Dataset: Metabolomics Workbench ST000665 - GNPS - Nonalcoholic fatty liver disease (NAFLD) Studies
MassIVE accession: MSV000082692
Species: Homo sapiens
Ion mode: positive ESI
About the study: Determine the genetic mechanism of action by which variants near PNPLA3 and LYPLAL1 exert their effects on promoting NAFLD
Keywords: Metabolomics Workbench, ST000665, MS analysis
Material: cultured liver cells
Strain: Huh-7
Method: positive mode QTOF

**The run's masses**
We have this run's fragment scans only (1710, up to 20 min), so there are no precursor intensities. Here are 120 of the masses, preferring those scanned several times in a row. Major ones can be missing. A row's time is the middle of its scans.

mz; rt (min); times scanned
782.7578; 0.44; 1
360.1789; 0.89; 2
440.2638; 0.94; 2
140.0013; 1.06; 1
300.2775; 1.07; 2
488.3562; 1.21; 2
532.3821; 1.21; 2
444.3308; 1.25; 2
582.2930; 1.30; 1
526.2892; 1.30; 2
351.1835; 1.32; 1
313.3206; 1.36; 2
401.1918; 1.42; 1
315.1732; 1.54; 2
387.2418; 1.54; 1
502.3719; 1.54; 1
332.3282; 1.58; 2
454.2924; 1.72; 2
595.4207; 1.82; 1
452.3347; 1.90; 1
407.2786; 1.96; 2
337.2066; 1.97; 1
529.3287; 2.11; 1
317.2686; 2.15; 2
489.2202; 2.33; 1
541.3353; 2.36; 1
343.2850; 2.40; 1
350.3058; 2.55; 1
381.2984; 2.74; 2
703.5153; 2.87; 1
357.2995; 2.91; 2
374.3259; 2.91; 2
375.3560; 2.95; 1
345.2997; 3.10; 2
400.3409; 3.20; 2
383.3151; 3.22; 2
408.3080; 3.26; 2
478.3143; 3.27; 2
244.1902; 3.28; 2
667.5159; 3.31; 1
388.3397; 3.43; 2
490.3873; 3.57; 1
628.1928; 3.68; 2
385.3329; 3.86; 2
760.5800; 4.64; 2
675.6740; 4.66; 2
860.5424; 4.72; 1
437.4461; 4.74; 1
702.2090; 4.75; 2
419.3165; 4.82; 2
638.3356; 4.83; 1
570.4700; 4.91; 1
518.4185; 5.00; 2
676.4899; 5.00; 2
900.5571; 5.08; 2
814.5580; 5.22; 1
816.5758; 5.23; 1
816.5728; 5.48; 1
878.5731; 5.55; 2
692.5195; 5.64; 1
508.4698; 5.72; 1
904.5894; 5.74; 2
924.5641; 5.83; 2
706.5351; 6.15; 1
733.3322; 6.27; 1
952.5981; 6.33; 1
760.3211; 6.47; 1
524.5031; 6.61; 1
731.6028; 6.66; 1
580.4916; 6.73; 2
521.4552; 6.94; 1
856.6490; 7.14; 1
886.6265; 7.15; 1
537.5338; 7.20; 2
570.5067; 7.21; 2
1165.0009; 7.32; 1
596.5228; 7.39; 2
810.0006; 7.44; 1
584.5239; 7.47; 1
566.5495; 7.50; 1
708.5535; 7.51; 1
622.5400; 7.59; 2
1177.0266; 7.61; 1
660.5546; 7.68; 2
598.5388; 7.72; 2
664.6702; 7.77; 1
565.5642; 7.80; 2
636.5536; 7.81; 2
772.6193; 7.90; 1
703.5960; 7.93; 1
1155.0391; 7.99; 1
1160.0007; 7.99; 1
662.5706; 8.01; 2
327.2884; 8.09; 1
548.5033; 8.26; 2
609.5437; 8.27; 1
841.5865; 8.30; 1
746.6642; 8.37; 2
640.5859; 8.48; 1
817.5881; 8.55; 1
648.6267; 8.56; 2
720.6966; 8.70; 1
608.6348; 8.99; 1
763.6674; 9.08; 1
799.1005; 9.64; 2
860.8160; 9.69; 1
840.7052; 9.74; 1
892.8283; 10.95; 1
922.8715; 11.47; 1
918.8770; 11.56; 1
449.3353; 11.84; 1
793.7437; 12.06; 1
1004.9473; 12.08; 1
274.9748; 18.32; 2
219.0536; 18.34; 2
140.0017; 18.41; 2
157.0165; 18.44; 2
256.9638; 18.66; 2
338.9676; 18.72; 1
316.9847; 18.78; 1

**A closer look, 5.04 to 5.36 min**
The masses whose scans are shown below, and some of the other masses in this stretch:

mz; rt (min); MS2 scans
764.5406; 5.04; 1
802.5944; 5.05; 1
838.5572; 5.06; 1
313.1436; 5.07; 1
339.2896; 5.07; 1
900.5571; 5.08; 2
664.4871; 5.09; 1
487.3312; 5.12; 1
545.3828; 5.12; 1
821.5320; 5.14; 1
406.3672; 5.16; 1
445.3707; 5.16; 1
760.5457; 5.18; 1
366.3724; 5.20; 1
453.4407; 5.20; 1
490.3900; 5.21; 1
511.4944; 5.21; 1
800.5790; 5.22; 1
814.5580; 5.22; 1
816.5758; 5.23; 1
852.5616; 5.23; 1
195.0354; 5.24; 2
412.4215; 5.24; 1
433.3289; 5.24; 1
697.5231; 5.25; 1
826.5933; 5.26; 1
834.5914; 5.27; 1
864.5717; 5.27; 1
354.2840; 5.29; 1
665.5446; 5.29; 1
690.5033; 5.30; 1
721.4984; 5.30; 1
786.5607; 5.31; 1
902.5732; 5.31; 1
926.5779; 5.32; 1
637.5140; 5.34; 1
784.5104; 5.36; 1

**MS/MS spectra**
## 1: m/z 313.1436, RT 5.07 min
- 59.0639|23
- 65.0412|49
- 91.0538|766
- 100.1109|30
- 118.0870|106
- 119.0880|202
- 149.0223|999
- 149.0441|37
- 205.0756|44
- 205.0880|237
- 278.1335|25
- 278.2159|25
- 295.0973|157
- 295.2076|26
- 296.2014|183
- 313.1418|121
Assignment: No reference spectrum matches. Formula: undetermined. Low-mass fragments fit 118.0870 C5H12NO2+, 91.0538 C7H7+. Possible markers: 91.0538 (benzyl or tropylium).

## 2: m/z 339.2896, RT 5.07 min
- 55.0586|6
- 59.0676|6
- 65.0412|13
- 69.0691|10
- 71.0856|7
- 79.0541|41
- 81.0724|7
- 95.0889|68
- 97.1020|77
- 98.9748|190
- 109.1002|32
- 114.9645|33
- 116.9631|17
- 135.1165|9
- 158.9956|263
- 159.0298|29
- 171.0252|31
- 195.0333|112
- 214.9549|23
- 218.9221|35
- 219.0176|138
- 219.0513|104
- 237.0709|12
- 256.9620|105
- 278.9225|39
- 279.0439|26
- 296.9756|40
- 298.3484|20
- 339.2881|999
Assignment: Ion formula probably C21H39O3+. May be an in-source fragment.

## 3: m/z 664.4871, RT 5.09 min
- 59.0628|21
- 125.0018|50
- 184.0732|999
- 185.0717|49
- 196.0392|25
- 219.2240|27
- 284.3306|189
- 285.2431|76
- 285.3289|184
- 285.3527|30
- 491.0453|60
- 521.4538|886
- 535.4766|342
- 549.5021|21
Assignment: [M+H]+ of PC 27:0, C35H70NO8P (rule-based lipid annotation).
Annotated peaks:
  m/z 184.0732 C5H15NO4P+
  m/z 284.3306 C19H42N+
  m/z 285.2431 C17H33O3+
  m/z 521.4538 C33H61O4+

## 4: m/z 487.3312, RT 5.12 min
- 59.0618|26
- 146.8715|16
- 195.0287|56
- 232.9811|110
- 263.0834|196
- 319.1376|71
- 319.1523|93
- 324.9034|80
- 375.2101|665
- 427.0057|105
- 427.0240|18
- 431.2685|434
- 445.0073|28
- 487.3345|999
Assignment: Likely formula C30H47O3P ([M+H]+, ion C30H48O3P+). (p = 0.82).
Annotated peaks:
  m/z 263.0834 C14H16O3P+
  m/z 375.2101 C22H32O3P+
  m/z 431.2685 C26H40O3P+ (C4H8 lost)
  m/z 487.3345 C30H48O3P+ precursor

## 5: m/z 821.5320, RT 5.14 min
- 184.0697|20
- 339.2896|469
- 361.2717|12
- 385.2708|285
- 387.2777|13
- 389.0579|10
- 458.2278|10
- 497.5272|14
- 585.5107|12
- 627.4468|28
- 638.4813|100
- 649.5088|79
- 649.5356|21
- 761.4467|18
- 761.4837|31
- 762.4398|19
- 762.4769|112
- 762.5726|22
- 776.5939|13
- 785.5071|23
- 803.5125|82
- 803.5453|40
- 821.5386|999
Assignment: Ion formula probably C46H78O10P+.
Annotated peaks:
  m/z 339.2896 C21H39O3+
  m/z 638.4813 C41H67O3P+•
  m/z 785.5071 C46H74O8P+ (2 H2O lost)
  m/z 821.5386 C46H78O10P+ precursor

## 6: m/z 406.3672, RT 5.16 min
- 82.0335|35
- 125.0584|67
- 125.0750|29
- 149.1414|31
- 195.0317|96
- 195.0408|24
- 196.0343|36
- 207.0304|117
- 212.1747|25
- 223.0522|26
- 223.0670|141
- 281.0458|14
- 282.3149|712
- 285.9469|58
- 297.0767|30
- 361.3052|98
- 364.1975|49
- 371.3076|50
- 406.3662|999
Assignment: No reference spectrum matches. Candidate ion formulas, none certain: C26H48NO2+ 0.23.

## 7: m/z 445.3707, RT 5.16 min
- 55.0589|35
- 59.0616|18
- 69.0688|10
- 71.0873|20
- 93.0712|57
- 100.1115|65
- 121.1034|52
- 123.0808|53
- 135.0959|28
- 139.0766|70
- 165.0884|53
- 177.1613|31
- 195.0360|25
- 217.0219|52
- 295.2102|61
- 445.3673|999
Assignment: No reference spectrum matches. Formula: undetermined. Low-mass fragments fit 100.1115 C6H14N+, 69.0688 C5H9+.

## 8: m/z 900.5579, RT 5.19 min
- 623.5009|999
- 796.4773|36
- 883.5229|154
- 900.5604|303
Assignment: [M+NH4]+ of PI 38:6, C47H79O13P (rule-based lipid annotation).

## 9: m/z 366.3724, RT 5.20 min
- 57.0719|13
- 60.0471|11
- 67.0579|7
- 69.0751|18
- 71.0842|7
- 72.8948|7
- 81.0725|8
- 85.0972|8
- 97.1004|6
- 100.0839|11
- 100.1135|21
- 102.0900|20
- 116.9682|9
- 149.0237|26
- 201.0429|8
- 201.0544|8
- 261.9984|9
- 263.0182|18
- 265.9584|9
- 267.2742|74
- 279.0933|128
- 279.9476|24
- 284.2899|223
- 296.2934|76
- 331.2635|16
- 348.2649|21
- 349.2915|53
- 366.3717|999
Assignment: Likely formula C24H47NO ([M+H]+, ion C24H48NO+).

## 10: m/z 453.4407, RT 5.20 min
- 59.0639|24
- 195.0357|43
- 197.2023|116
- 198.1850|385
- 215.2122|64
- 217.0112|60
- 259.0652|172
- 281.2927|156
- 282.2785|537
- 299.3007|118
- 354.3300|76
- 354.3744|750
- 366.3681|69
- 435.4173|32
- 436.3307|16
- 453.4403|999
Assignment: Likely formula C28H56N2O2 ([M+H]+, ion C28H57N2O2+). This scan alone may not settle the call. (p = 0.77).
Annotated peaks:
  m/z 197.2023 C12H25N2+
  m/z 198.1850 C12H24NO+
  m/z 215.2122 C12H27N2O+
  m/z 282.2785 C18H36NO+
  m/z 354.3744 C23H48NO+ (C5H9NO lost)
  m/z 453.4403 C28H57N2O2+ precursor
Candidates for C28H56N2O2 [M+H]+, with the chance of each:
  CCCCCCCCCCCCCCCC(=O)NCCNC(=O)CCCCCCCCC (in silico): 15%
  other: 85%

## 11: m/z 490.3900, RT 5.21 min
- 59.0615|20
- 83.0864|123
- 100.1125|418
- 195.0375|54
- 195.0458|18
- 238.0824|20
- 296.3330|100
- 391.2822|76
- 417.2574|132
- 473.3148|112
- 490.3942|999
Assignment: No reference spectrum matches. Formula: undetermined. Low-mass fragments fit 100.1125 C6H14N+, 83.0864 C6H11+.

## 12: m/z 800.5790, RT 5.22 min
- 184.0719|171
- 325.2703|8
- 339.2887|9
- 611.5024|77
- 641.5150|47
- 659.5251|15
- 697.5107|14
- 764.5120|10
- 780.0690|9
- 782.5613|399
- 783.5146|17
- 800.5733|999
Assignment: Ion formula probably C44H83NO9P+.

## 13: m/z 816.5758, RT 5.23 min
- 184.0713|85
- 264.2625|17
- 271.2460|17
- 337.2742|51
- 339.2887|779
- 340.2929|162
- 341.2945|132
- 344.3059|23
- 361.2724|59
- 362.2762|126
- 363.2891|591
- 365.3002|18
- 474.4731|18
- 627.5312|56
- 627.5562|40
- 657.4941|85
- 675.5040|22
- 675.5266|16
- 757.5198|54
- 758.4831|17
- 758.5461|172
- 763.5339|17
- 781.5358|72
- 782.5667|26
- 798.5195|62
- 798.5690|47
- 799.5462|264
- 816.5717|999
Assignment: Likely formula C44H79O10P ([M+NH4]+, ion C44H83NO10P+). (p = 0.90). Likely class: Glycerophospholipids.
Annotated peaks:
  m/z 337.2742 C21H37O3+
  m/z 339.2887 C21H39O3+
  m/z 361.2724 C23H37O3+
  m/z 363.2891 C23H39O3+
  m/z 627.5312 C41H71O4+
  m/z 627.5562 C38H75O6+
  m/z 758.5461 C42H79O9P+•
  m/z 781.5358 C44H78O9P+ (H2O + NH3 lost)
  m/z 798.5690 C44H81NO9P+ (H2O lost)
  m/z 799.5462 C44H80O10P+ (NH3 lost)
  m/z 816.5717 C44H83NO10P+ precursor

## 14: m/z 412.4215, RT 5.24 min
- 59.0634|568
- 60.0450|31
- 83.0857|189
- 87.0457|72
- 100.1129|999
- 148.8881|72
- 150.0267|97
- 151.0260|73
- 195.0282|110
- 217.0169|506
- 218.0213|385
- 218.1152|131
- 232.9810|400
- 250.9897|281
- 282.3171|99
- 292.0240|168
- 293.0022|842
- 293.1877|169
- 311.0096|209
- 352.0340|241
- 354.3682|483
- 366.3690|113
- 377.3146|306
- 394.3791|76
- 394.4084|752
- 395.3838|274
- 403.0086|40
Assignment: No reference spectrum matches. Formula: undetermined. Low-mass fragments fit 100.1129 C6H14N+, 83.0857 C6H11+.

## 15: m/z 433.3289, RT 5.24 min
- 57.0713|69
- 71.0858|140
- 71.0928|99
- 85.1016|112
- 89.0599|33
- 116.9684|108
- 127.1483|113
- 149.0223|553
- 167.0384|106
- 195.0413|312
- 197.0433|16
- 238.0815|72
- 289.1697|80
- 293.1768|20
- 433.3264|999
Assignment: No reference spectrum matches. Formula: undetermined. Low-mass fragments fit 127.1483 C9H19+, 89.0599 C4H9O2+, 85.1016 C6H13+, 71.0858 C5H11+.

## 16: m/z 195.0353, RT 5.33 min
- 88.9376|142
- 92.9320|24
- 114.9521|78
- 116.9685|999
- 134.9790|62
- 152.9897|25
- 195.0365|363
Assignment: Reads as inorganic or metal-containing ion. (p = 0.80)

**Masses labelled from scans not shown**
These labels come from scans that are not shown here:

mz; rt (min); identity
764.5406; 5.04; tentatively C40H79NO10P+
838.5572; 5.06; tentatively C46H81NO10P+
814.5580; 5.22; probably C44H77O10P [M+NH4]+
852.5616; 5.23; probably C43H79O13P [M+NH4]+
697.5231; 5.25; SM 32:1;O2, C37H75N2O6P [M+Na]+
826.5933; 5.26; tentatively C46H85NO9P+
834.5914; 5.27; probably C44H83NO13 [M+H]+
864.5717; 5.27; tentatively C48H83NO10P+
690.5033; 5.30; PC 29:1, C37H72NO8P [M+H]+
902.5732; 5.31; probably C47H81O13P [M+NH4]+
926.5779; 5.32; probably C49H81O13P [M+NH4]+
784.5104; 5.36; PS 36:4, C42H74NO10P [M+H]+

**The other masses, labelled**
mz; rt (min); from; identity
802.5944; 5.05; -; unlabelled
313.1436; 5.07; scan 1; unlabelled
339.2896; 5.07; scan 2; tentatively C21H39O3+
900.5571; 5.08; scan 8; PI 38:6, C47H79O13P [M+NH4]+
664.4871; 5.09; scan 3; PC 27:0, C35H70NO8P [M+H]+
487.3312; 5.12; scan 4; probably C30H47O3P [M+H]+
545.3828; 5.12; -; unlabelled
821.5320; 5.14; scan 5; tentatively C46H78O10P+
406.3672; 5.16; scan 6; unlabelled
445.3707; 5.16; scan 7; unlabelled
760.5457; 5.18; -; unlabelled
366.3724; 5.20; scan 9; probably C24H47NO [M+H]+
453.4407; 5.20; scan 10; probably C28H56N2O2 [M+H]+
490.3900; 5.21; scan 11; unlabelled
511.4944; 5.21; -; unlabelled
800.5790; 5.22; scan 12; tentatively C44H83NO9P+
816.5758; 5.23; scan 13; probably C44H79O10P [M+NH4]+
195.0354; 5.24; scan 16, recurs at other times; probably an inorganic or metal-containing ion (perhaps background, or a peak's tail)
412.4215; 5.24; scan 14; unlabelled
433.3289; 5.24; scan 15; unlabelled
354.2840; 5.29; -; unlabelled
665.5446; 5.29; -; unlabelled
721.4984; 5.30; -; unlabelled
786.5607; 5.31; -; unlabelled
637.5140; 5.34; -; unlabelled